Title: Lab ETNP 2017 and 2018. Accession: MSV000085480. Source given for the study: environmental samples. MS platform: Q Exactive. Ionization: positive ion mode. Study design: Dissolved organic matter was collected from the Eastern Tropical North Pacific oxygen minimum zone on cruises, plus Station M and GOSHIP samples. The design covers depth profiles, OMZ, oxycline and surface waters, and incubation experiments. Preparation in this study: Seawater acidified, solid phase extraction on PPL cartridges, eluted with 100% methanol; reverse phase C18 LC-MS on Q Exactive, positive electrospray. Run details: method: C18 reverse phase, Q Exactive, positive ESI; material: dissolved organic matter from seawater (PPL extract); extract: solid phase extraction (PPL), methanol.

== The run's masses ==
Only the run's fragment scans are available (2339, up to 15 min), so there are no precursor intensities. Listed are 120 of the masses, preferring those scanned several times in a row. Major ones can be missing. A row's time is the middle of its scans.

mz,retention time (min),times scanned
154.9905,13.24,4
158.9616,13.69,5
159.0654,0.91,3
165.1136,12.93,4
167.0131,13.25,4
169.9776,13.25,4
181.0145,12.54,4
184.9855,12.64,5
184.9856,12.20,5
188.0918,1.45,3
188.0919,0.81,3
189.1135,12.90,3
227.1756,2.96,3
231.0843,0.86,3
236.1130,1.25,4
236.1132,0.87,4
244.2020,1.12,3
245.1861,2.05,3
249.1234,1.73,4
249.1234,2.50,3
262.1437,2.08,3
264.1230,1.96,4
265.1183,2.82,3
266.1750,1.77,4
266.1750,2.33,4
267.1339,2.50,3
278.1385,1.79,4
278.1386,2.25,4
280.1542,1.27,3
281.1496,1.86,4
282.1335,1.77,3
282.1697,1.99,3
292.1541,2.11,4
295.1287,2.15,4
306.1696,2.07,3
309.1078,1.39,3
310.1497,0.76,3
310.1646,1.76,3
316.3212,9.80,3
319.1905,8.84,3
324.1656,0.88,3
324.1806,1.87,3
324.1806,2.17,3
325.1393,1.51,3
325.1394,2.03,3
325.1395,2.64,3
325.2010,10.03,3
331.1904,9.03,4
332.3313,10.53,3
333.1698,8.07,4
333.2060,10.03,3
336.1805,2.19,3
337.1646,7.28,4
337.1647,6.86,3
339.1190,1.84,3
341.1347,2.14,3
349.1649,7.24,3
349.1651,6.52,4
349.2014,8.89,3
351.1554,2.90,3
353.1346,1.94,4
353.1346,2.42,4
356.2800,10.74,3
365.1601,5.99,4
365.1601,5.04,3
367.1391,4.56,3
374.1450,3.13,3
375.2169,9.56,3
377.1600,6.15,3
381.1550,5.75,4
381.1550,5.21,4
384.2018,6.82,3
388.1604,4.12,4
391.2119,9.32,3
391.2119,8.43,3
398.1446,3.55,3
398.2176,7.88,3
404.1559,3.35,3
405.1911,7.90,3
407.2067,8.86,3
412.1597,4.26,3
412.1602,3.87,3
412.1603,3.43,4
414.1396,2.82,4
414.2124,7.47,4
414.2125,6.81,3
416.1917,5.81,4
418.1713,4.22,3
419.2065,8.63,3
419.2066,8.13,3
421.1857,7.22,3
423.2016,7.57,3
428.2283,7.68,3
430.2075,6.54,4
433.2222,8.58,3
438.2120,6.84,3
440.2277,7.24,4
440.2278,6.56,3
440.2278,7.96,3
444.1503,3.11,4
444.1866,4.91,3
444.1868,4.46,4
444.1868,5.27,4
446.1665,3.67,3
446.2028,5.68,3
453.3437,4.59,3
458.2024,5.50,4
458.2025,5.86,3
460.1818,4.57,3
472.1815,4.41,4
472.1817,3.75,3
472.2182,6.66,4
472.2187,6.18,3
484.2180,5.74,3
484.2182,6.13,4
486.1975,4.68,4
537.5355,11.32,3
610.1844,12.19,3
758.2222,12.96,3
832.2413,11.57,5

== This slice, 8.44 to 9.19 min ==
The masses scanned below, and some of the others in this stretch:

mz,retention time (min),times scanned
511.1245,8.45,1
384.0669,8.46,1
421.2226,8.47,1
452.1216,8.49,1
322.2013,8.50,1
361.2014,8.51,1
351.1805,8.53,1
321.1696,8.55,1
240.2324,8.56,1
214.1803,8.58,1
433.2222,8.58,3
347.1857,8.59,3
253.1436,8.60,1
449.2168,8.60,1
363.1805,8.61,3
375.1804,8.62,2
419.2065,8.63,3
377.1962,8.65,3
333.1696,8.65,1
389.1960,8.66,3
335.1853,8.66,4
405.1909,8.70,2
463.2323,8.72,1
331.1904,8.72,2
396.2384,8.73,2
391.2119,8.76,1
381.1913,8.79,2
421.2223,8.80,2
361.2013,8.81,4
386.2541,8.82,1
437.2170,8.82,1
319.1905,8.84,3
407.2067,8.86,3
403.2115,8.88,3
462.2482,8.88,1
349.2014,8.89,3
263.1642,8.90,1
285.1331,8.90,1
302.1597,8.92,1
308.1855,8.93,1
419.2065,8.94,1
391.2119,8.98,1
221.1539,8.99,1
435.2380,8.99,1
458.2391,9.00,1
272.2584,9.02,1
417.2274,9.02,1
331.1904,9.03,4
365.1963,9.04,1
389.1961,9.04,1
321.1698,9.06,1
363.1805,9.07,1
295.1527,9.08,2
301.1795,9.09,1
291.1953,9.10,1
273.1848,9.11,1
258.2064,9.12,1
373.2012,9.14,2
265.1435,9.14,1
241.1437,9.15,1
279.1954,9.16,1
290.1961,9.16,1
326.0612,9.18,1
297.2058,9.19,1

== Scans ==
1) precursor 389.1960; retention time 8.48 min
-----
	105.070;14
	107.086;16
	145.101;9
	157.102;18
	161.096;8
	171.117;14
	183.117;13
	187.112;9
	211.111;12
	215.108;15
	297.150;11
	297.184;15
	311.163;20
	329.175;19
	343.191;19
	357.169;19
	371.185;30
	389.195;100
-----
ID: The ion is C22H29O6+. Estimated probability 1.00.
Peaks:
- 389.195 precursor
- 371.185 C22H27O5+ (H2O lost)
- 357.169 C21H25O5+ (CH4O lost)
- 343.191 C21H27O4+ (CH2O2 lost)
- 329.175 C20H25O4+ (C2H4O2 lost)
- 311.163 C20H23O3+ (C2H6O3 lost)
- 297.184 C20H25O2+ (C2H4O4 lost)
- 297.150 C19H21O3+ (C3H8O3 lost)
- 215.108 C14H15O2+
- 187.112 C13H15O+
- 183.117 C14H15+
- 171.117 C13H15+
- 161.096 C11H13O+
- 157.102 C12H13+
- 145.101 C11H13+
- 107.086 C8H11+
- 105.070 C8H9+

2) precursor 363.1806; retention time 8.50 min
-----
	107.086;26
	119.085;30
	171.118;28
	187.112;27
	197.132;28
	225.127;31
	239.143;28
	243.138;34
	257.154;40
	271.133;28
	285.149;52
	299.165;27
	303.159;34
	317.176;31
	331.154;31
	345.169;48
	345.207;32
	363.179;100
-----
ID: The ion is C20H27O6+. Estimated probability 1.00.
Peaks:
- 363.179 precursor
- 345.169 C20H25O5+ (H2O lost)
- 331.154 C19H23O5+ (CH4O lost)
- 317.176 C19H25O4+ (CH2O2 lost)
- 303.159 C18H23O4+ (C2H4O2 lost)
- 299.165 C19H23O3+ (CH2O2 + H2O lost)
- 285.149 C18H21O3+ (C2H6O3 lost)
- 271.133 C17H19O3+ (C3H8O3 lost)
- 257.154 C17H21O2+
- 243.138 C16H19O2+
- 239.143 C17H19O+
- 225.127 C16H17O+
- 197.132 C15H17+
- 187.112 C13H15O+
- 171.118 C13H15+
- 119.085 C9H11+
- 107.086 C8H11+

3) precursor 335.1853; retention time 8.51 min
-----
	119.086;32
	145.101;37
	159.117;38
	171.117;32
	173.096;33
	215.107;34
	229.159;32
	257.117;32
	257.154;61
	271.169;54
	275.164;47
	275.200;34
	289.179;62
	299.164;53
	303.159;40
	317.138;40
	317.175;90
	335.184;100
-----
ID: The ion is C19H27O5+. Estimated probability 1.00.
Peaks:
- 335.184 precursor
- 317.175 C19H25O4+ (H2O lost)
- 303.159 C18H23O4+ (CH4O lost)
- 299.164 C19H23O3+ (2 H2O lost)
- 289.179 C18H25O3+ (CH2O2 lost)
- 275.164 C17H23O3+ (C2H4O2 lost)
- 271.169 C18H23O2+ (CH2O2 + H2O lost)
- 257.154 C17H21O2+ (C2H6O3 lost)
- 257.117 C16H17O3+
- 229.159 C16H21O+
- 215.107 C14H15O2+
- 173.096 C12H13O+
- 171.117 C13H15+
- 159.117 C12H15+
- 145.101 C11H13+
- 119.086 C9H11+

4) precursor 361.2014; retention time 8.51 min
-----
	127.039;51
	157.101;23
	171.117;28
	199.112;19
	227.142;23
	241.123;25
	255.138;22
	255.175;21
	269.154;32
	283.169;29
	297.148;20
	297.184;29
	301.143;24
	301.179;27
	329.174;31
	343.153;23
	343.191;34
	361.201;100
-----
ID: The ion is C21H29O5+. Estimated probability 1.00.
Peaks:
- 361.201 precursor
- 343.191 C21H27O4+ (H2O lost)
- 329.174 C20H25O4+ (CH4O lost)
- 301.179 C19H25O3+ (C2H4O2 lost)
- 301.143 C18H21O4+ (C3H8O lost)
- 297.184 C20H25O2+ (CH2O2 + H2O lost)
- 297.148 C19H21O3+
- 283.169 C19H23O2+ (C2H6O3 lost)
- 269.154 C18H21O2+ (C3H8O3 lost)
- 255.175 C18H23O+
- 255.138 C17H19O2+
- 241.123 C16H17O2+
- 199.112 C14H15O+
- 171.117 C13H15+
- 157.101 C12H13+
- 127.039 C6H7O3+

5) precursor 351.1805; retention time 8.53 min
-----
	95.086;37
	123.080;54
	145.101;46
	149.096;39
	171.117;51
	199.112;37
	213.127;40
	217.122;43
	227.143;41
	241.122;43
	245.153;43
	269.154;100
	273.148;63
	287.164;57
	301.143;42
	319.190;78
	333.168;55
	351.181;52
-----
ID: The ion is C19H27O6+. Estimated probability 0.99.
Peaks:
- 351.181 precursor
- 333.168 C19H25O5+ (H2O lost)
- 301.143 C18H21O4+
- 287.164 C18H23O3+ (CH2O2 + H2O lost)
- 273.148 C17H21O3+ (C2H6O3 lost)
- 269.154 C18H21O2+
- 245.153 C16H21O2+
- 241.122 C16H17O2+
- 227.143 C16H19O+
- 217.122 C14H17O2+
- 213.127 C15H17O+
- 199.112 C14H15O+
- 171.117 C13H15+
- 149.096 C10H13O+
- 145.101 C11H13+
- 123.080 C8H11O+
- 95.086 C7H11+

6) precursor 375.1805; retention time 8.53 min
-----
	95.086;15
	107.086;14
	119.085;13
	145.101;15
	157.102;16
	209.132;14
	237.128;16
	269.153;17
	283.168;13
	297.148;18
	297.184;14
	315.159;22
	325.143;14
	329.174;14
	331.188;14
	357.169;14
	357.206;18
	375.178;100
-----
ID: The ion is C21H27O6+. Estimated probability 1.00.
Peaks:
- 375.178 precursor
- 357.169 C21H25O5+ (H2O lost)
- 329.174 C20H25O4+ (CH2O2 lost)
- 325.143 C20H21O4+
- 315.159 C19H23O4+ (C2H4O2 lost)
- 297.184 C20H25O2+ (CH2O4 lost)
- 297.148 C19H21O3+ (C2H6O3 lost)
- 283.168 C19H23O2+ (C2H4O4 lost)
- 269.153 C18H21O2+
- 237.128 C17H17O+
- 209.132 C16H17+
- 157.102 C12H13+
- 145.101 C11H13+
- 119.085 C9H11+
- 107.086 C8H11+
- 95.086 C7H11+

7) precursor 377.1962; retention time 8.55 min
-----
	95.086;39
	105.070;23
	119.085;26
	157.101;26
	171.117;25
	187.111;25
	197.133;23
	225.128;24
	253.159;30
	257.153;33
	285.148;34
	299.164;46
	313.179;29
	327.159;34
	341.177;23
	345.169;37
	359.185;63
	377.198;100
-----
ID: Likely formula C21H28O6 ([M+H]+, ion C21H29O6+). Estimated probability 0.83. Class: Prenol lipids.
Peaks:
- 377.198 precursor
- 359.185 C21H27O5+ (H2O lost)
- 345.169 C20H25O5+ (CH4O lost)
- 327.159 C20H23O4+
- 313.179 C20H25O3+ (CH2O2 + H2O lost)
- 299.164 C19H23O3+ (C2H6O3 lost)
- 285.148 C18H21O3+ (C3H8O3 lost)
- 257.153 C17H21O2+
- 253.159 C18H21O+
- 225.128 C16H17O+
- 197.133 C15H17+
- 187.111 C13H15O+
- 171.117 C13H15+
- 157.101 C12H13+
- 119.085 C9H11+
- 105.070 C8H9+
- 95.086 C7H11+
Possible structures for C21H28O6 [M+H]+ (probability):
- picrasin B, COC1=C(C)C2CC(=O)OC3CC4C(C)CC(O)C(=O)C4(C)C(C1=O)C32C (10%)
- COC1CC(C)C2CC3OC(=O)CC4C(C)=C(O)C(=O)C(C2(C)C1=O)C34C (in silico) (4%)
- other (86%)

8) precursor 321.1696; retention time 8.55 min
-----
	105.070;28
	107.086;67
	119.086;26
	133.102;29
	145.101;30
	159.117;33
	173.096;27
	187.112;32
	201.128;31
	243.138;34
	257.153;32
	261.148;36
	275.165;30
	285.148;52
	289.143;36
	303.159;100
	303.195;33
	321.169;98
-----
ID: The ion is C18H25O5+. Estimated probability 0.99.
Peaks:
- 321.169 precursor
- 303.159 C18H23O4+ (H2O lost)
- 289.143 C17H21O4+ (CH4O lost)
- 285.148 C18H21O3+ (2 H2O lost)
- 275.165 C17H23O3+ (CH2O2 lost)
- 261.148 C16H21O3+ (C2H4O2 lost)
- 257.153 C17H21O2+ (CH2O2 + H2O lost)
- 243.138 C16H19O2+ (C2H6O3 lost)
- 201.128 C14H17O+
- 187.112 C13H15O+
- 173.096 C12H13O+
- 159.117 C12H15+
- 145.101 C11H13+
- 133.102 C10H13+
- 119.086 C9H11+
- 107.086 C8H11+
- 105.070 C8H9+

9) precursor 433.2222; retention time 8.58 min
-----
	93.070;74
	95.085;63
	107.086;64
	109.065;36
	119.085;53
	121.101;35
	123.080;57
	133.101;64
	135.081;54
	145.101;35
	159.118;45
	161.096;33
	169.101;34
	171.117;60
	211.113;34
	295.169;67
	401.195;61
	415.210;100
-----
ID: The ion is C24H33O7+. Estimated probability 0.98.
Peaks:
- 415.210 C24H31O6+ (H2O lost)
- 401.195 C23H29O6+ (CH4O lost)
- 295.169 C20H23O2+
- 211.113 C15H15O+
- 171.117 C13H15+
- 169.101 C13H13+
- 161.096 C11H13O+
- 159.118 C12H15+
- 145.101 C11H13+
- 135.081 C9H11O+
- 133.101 C10H13+
- 123.080 C8H11O+
- 121.101 C9H13+
- 119.085 C9H11+
- 109.065 C7H9O+
- 107.086 C8H11+
- 95.085 C7H11+
- 93.070 C7H9+

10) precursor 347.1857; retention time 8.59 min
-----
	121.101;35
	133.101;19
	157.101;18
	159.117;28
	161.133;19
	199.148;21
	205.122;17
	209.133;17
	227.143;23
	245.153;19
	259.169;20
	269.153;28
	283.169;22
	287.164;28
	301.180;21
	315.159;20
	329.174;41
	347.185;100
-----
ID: The ion is C20H27O5+. Estimated probability 1.00.
Peaks:
- 347.185 precursor
- 329.174 C20H25O4+ (H2O lost)
- 315.159 C19H23O4+ (CH4O lost)
- 301.180 C19H25O3+ (CH2O2 lost)
- 287.164 C18H23O3+ (C2H4O2 lost)
- 283.169 C19H23O2+ (CH2O2 + H2O lost)
- 269.153 C18H21O2+ (C2H6O3 lost)
- 259.169 C17H23O2+ (C3H4O3 lost)
- 245.153 C16H21O2+
- 227.143 C16H19O+
- 209.133 C16H17+
- 205.122 C13H17O2+
- 199.148 C15H19+
- 161.133 C12H17+
- 159.117 C12H15+
- 157.101 C12H13+
- 133.101 C10H13+
- 121.101 C9H13+

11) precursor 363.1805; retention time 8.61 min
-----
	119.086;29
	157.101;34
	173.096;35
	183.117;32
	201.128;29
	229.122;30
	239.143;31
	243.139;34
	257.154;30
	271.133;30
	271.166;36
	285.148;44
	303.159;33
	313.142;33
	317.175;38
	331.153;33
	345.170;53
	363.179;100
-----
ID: Likely formula C20H26O6 ([M+H]+, ion C20H27O6+). Estimated probability 0.87.
Peaks:
- 363.179 precursor
- 345.170 C20H25O5+ (H2O lost)
- 331.153 C19H23O5+ (CH4O lost)
- 317.175 C19H25O4+ (CH2O2 lost)
- 313.142 C19H21O4+
- 303.159 C18H23O4+ (C2H4O2 lost)
- 285.148 C18H21O3+ (C2H6O3 lost)
- 271.133 C17H19O3+ (C3H8O3 lost)
- 257.154 C17H21O2+
- 243.139 C16H19O2+
- 239.143 C17H19O+
- 229.122 C15H17O2+
- 201.128 C14H17O+
- 183.117 C14H15+
- 173.096 C12H13O+
- 157.101 C12H13+
- 119.086 C9H11+

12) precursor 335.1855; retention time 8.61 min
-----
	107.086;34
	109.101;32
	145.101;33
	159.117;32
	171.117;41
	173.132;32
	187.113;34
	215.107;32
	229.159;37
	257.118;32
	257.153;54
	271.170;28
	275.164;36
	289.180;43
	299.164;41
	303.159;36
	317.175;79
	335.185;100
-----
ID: The ion is C19H27O5+. Estimated probability 1.00.
Peaks:
- 335.185 precursor
- 317.175 C19H25O4+ (H2O lost)
- 303.159 C18H23O4+ (CH4O lost)
- 299.164 C19H23O3+ (2 H2O lost)
- 289.180 C18H25O3+ (CH2O2 lost)
- 275.164 C17H23O3+ (C2H4O2 lost)
- 271.170 C18H23O2+ (CH2O2 + H2O lost)
- 257.153 C17H21O2+ (C2H6O3 lost)
- 257.118 C16H17O3+
- 229.159 C16H21O+
- 215.107 C14H15O2+
- 187.113 C13H15O+
- 173.132 C13H17+
- 171.117 C13H15+
- 159.117 C12H15+
- 145.101 C11H13+
- 109.101 C8H13+
- 107.086 C8H11+

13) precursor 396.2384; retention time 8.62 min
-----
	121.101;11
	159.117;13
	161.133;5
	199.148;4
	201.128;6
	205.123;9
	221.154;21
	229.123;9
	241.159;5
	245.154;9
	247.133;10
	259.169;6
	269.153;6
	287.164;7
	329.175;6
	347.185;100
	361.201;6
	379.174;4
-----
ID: Likely formula C21H30O6 ([M+NH4]+, ion C21H34NO6+). Estimated probability 0.99.
Peaks:
- 361.201 C21H29O5+ (H2O + NH3 lost)
- 347.185 C20H27O5+
- 329.175 C20H25O4+
- 287.164 C18H23O3+
- 269.153 C18H21O2+
- 259.169 C17H23O2+
- 247.133 C15H19O3+
- 245.154 C16H21O2+
- 221.154 C14H21O2+
- 205.123 C13H17O2+
- 201.128 C14H17O+
- 199.148 C15H19+
- 161.133 C12H17+
- 159.117 C12H15+
- 121.101 C9H13+

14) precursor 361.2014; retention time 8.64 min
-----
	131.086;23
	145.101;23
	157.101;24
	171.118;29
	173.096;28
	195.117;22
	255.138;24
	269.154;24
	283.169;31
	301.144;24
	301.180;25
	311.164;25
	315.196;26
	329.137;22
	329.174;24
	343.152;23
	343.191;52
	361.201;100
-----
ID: The ion is C21H29O5+. Estimated probability 0.98.
Peaks:
- 361.201 precursor
- 343.191 C21H27O4+ (H2O lost)
- 329.174 C20H25O4+ (CH4O lost)
- 315.196 C20H27O3+ (CH2O2 lost)
- 311.164 C20H23O3+
- 301.180 C19H25O3+ (C2H4O2 lost)
- 301.144 C18H21O4+ (C3H8O lost)
- 283.169 C19H23O2+ (C2H6O3 lost)
- 269.154 C18H21O2+ (C3H8O3 lost)
- 255.138 C17H19O2+
- 195.117 C15H15+
- 173.096 C12H13O+
- 171.118 C13H15+
- 157.101 C12H13+
- 145.101 C11H13+
- 131.086 C10H11+

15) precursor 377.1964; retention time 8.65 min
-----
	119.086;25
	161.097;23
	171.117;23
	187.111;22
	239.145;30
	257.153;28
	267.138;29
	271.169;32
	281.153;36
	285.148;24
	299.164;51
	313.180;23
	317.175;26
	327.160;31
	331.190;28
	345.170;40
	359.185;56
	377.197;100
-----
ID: Likely formula C21H28O6 ([M+H]+, ion C21H29O6+). Estimated probability 0.88.
Peaks:
- 377.197 precursor
- 359.185 C21H27O5+ (H2O lost)
- 345.170 C20H25O5+ (CH4O lost)
- 331.190 C20H27O4+ (CH2O2 lost)
- 327.160 C20H23O4+
- 317.175 C19H25O4+ (C2H4O2 lost)
- 313.180 C20H25O3+ (CH2O2 + H2O lost)
- 299.164 C19H23O3+ (C2H6O3 lost)
- 285.148 C18H21O3+ (C3H8O3 lost)
- 281.153 C19H21O2+
- 271.169 C18H23O2+
- 267.138 C18H19O2+
- 257.153 C17H21O2+
- 187.111 C13H15O+
- 171.117 C13H15+
- 161.097 C11H13O+
- 119.086 C9H11+

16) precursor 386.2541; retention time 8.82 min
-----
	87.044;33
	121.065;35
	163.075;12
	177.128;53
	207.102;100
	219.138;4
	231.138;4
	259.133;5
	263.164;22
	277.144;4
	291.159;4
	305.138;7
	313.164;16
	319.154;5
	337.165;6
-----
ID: Likely Cc1cc(CCC(=O)OCCOCCOCCO)cc(C(C)(C)C)c1O (C20H32O6, [M+NH4]+). Estimated probability 0.78. Class: Benzene and substituted derivatives.
Peaks:
- 313.164 C16H25O6+ (piece *c1cc(CCC(=O)OCCOCCOCCO)cc(C)c1O)
- 291.159 C17H23O4+
- 207.102 C12H15O3+
- 177.128 C12H17O+ (piece *Cc1cc(C)c(O)c(C(C)(C)C)c1)
- 163.075 C10H11O2+
- 121.065 C8H9O+
- 87.044 C4H7O2+
Possible structures for C20H32O6 [M+NH4]+ (probability):
- Cc1cc(CCC(=O)OCCOCCOCCO)cc(C(C)(C)C)c1O (78%)
- other (22%)

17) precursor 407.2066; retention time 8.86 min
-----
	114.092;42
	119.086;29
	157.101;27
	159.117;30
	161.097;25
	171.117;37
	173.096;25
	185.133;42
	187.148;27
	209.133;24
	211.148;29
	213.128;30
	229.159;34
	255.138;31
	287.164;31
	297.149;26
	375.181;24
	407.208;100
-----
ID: Likely formula C22H30O7 ([M+H]+, ion C22H31O7+). Estimated probability 0.83.
Peaks:
- 407.208 precursor
- 375.181 C21H27O6+ (CH4O lost)
- 297.149 C19H21O3+
- 287.164 C18H23O3+
- 255.138 C17H19O2+
- 229.159 C16H21O+
- 213.128 C15H17O+
- 211.148 C16H19+
- 209.133 C16H17+
- 187.148 C14H19+
- 185.133 C14H17+
- 173.096 C12H13O+
- 171.117 C13H15+
- 161.097 C11H13O+
- 159.117 C12H15+
- 157.101 C12H13+
- 119.086 C9H11+
Possible structures for C22H30O7 [M+H]+ (probability):
- COC(=O)C1(C(=O)OC)CCC2C(C=CC3C(C)(C(=O)OC)C(=O)CCC23C)C1 (15%)
- C=C1CC23CC1(O)CCC2C12CCC(OCOC)C(C)(C(=O)O1)C2C3C(=O)OC (6%)
- other (79%)

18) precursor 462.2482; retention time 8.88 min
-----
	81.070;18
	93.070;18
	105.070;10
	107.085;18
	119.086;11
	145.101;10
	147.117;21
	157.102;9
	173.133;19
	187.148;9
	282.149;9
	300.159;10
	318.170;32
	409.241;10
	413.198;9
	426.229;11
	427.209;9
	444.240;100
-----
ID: The ion is C25H36NO7+. Estimated probability 0.99.
Peaks:
- 444.240 C25H34NO6+ (H2O lost)
- 426.229 C25H32NO5+ (2 H2O lost)
- 413.198 C24H29O6+
- 318.170 C18H24NO4+
- 300.159 C18H22NO3+
- 282.149 C18H20NO2+
- 187.148 C14H19+
- 173.133 C13H17+
- 157.102 C12H13+
- 147.117 C11H15+
- 145.101 C11H13+
- 119.086 C9H11+
- 107.085 C8H11+
- 105.070 C8H9+
- 93.070 C7H9+
- 81.070 C6H9+

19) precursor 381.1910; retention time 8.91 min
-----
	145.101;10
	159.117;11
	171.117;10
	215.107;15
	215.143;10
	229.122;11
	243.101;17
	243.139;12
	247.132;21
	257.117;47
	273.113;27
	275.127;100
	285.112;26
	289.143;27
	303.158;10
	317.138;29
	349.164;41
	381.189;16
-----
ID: Likely formula C20H28O7 ([M+H]+, ion C20H29O7+). Estimated probability 0.86.
Peaks:
- 381.189 precursor
- 349.164 C19H25O6+ (CH4O lost)
- 317.138 C18H21O5+
- 303.158 C18H23O4+ (C2H6O3 lost)
- 289.143 C17H21O4+ (C3H8O3 lost)
- 285.112 C17H17O4+
- 275.127 C16H19O4+
- 247.132 C15H19O3+
- 243.139 C16H19O2+
- 229.122 C15H17O2+
- 215.143 C15H19O+
- 215.107 C14H15O2+
- 171.117 C13H15+
- 159.117 C12H15+
- 145.101 C11H13+

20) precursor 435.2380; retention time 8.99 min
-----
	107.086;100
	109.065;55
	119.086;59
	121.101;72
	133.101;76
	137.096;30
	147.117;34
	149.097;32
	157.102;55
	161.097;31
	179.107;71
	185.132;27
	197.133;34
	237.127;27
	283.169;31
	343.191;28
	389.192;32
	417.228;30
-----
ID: Likely formula C24H34O7 ([M+H]+, ion C24H35O7+). Estimated probability 0.83.
Peaks:
- 417.228 C24H33O6+ (H2O lost)
- 343.191 C21H27O4+ (C3H8O3 lost)
- 283.169 C19H23O2+
- 237.127 C17H17O+
- 197.133 C15H17+
- 185.132 C14H17+
- 179.107 C11H15O2+
- 161.097 C11H13O+
- 157.102 C12H13+
- 149.097 C10H13O+
- 147.117 C11H15+
- 137.096 C9H13O+
- 133.101 C10H13+
- 121.101 C9H13+
- 119.086 C9H11+
- 109.065 C7H9O+
- 107.086 C8H11+
Possible structures for C24H34O7 [M+H]+ (probability):
- COC1=CC(C)C2CC3OC(O)CC4C(C)=C(OC)C(OC(C)=O)C(C2(C)C1=O)C34C (in silico) (11%)
- CCOC1OCC2(C(=O)OC)CCCC13C1CC4(OC)OC(=O)C=C4C(C)C1CCC23 (9%)
- other (80%)

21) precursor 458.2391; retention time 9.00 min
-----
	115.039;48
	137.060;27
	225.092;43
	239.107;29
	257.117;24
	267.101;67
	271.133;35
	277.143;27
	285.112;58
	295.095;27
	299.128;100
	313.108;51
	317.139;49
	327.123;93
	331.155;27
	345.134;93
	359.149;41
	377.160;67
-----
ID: Likely calcium adduct ion: CaC17H39N4O6Na+. Estimated probability 0.52.

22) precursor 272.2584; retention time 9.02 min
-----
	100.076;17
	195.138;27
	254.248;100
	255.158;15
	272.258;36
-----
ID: Likely formula C16H33NO2 ([M+H]+, ion C16H34NO2+). Estimated probability 0.77.
Peaks:
- 272.258 precursor
- 254.248 C16H32NO+ (H2O lost)
- 100.076 C5H10NO+
Possible structures for C16H33NO2 [M+H]+ (probability):
- CCCCCCCCCCCCN1CCOC(O)C1 (in silico) (11%)
- other (89%)

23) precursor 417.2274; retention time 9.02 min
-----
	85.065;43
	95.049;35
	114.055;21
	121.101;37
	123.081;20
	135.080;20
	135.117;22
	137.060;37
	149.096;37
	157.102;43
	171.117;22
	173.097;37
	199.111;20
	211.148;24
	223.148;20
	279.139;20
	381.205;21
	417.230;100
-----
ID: Elutes with scan 20, and the two masses fit one molecule, C24H34O7, as [M+H]+ there and [M+H-H2O]+ here. That would make the ion C24H33O6+.
Peaks:
- 417.230 precursor
- 381.205 C24H29O4+ (2 H2O lost)
- 223.148 C17H19+
- 211.148 C16H19+
- 199.111 C14H15O+
- 173.097 C12H13O+
- 171.117 C13H15+
- 157.102 C12H13+
- 149.096 C10H13O+
- 137.060 C8H9O2+
- 135.117 C10H15+
- 135.080 C9H11O+
- 123.081 C8H11O+
- 121.101 C9H13+
- 95.049 C6H7O+
- 85.065 C5H9O+

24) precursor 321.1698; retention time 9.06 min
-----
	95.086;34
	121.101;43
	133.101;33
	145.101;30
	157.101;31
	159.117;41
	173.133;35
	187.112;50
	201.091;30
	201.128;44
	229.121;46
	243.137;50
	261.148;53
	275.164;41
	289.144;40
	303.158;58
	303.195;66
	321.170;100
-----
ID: Likely formula C18H24O5 ([M+H]+, ion C18H25O5+). Estimated probability 0.86.
Peaks:
- 321.170 precursor
- 303.158 C18H23O4+ (H2O lost)
- 289.144 C17H21O4+ (CH4O lost)
- 275.164 C17H23O3+ (CH2O2 lost)
- 261.148 C16H21O3+ (C2H4O2 lost)
- 243.137 C16H19O2+ (C2H6O3 lost)
- 229.121 C15H17O2+ (C3H8O3 lost)
- 201.128 C14H17O+
- 201.091 C13H13O2+
- 187.112 C13H15O+
- 173.133 C13H17+
- 159.117 C12H15+
- 157.101 C12H13+
- 145.101 C11H13+
- 133.101 C10H13+
- 121.101 C9H13+
- 95.086 C7H11+

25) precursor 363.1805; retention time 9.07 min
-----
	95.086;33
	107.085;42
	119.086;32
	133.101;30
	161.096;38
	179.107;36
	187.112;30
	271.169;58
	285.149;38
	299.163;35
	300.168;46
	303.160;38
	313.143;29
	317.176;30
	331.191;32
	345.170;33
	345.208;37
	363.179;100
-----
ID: Likely formula C20H26O6 ([M+H]+, ion C20H27O6+). Estimated probability 0.83.
Peaks:
- 363.179 precursor
- 345.170 C20H25O5+ (H2O lost)
- 317.176 C19H25O4+ (CH2O2 lost)
- 313.143 C19H21O4+
- 303.160 C18H23O4+ (C2H4O2 lost)
- 299.163 C19H23O3+ (CH2O2 + H2O lost)
- 285.149 C18H21O3+ (C2H6O3 lost)
- 271.169 C18H23O2+ (C2H4O4 lost)
- 187.112 C13H15O+
- 179.107 C11H15O2+
- 161.096 C11H13O+
- 133.101 C10H13+
- 119.086 C9H11+
- 107.085 C8H11+
- 95.086 C7H11+

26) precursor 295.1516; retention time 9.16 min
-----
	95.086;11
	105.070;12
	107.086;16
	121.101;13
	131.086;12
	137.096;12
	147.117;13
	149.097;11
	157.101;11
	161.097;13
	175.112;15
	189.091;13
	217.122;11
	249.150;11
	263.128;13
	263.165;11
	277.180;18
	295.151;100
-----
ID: Likely formula C14H24O5 ([M+Na]+, ion C14H24NaO5+). This ion alone may not settle the call. Estimated probability 0.91.
Peaks:
- 295.151 precursor
- 217.122 C14H17O2+
- 189.091 C12H13O2+
- 175.112 C12H15O+
- 161.097 C11H13O+
- 157.101 C12H13+
- 149.097 C10H13O+
- 147.117 C11H15+
- 137.096 C9H13O+
- 131.086 C10H11+
- 121.101 C9H13+
- 107.086 C8H11+
- 105.070 C8H9+
- 95.086 C7H11+

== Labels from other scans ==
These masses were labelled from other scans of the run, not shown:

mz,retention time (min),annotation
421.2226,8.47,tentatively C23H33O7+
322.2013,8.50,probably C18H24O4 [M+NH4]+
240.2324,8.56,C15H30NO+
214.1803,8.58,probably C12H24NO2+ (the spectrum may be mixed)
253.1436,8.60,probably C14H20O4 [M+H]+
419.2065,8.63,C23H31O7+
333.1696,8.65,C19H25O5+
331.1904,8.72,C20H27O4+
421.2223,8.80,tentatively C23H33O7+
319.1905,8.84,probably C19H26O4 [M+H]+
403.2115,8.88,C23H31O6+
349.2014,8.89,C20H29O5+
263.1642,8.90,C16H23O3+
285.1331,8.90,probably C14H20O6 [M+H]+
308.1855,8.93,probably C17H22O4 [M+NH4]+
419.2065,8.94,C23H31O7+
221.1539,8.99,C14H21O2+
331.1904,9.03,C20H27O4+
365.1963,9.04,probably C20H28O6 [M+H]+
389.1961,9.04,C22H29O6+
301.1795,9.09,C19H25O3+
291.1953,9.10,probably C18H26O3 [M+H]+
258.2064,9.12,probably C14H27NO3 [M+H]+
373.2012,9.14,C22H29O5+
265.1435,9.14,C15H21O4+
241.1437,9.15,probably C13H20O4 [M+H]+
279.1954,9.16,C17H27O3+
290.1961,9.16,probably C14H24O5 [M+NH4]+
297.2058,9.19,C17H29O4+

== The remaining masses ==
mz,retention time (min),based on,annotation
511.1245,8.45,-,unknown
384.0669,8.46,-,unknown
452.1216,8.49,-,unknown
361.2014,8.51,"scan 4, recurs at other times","C21H29O5+ (perhaps background, or a peak's tail)"
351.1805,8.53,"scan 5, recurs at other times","C19H27O6+ (perhaps background, or a peak's tail)"
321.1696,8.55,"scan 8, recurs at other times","C18H25O5+ (perhaps background, or a peak's tail)"
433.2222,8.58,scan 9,C24H33O7+
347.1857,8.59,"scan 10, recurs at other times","C20H27O5+ (perhaps background, or a peak's tail)"
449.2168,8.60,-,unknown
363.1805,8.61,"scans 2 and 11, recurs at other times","probably C20H26O6 [M+H]+ (perhaps background, or a peak's tail)"
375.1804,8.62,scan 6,C21H27O6+
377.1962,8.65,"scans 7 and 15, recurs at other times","probably C21H28O6 [M+H]+ (perhaps background, or a peak's tail)"
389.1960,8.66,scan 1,C22H29O6+
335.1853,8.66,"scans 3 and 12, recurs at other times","C19H27O5+ (perhaps background, or a peak's tail)"
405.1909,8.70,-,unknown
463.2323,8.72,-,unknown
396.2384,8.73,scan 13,probably C21H30O6 [M+NH4]+
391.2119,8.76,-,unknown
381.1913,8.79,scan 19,probably C20H28O7 [M+H]+
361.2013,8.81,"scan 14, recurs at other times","C21H29O5+ (perhaps background, or a peak's tail)"
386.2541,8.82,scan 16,"likely Cc1cc(CCC(=O)OCCOCCOCCO)cc(C(C)(C)C)c1O, C20H32O6 [M+NH4]+, usually a lab contaminant"
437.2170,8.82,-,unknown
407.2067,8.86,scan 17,probably C22H30O7 [M+H]+
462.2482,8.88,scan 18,C25H36NO7+
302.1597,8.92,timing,probably [M+NH4]+ of the molecule that gives 285.1331 (C14H20O6)
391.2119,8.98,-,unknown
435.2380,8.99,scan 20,probably C24H34O7 [M+H]+
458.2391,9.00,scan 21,probably a calcium adduct ion
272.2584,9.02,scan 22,probably C16H33NO2 [M+H]+
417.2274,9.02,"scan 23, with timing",probably [M+H-H2O]+ of the molecule that gives 435.2380 (C24H34O7)
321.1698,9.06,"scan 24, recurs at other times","probably C18H24O5 [M+H]+ (perhaps background, or a peak's tail)"
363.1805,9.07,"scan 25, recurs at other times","probably C20H26O6 [M+H]+ (perhaps background, or a peak's tail)"
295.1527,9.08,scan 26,probably C14H24O5 [M+Na]+
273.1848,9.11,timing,probably [M+H-H2O]+ of the molecule that gives 291.1953 (C18H26O3)
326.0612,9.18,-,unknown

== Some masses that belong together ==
- At 8.90 min, 2 masses probably come from one molecule, C14H20O6: 285.1331 [M+H]+ and 302.1597 [M+NH4]+.
- At 8.99 min, 2 masses probably come from one molecule, C24H34O7: 435.2380 [M+H]+ and 417.2274 [M+H-H2O]+.
- At 9.10 min, 2 masses probably come from one molecule, C18H26O3: 291.1953 [M+H]+ and 273.1848 [M+H-H2O]+.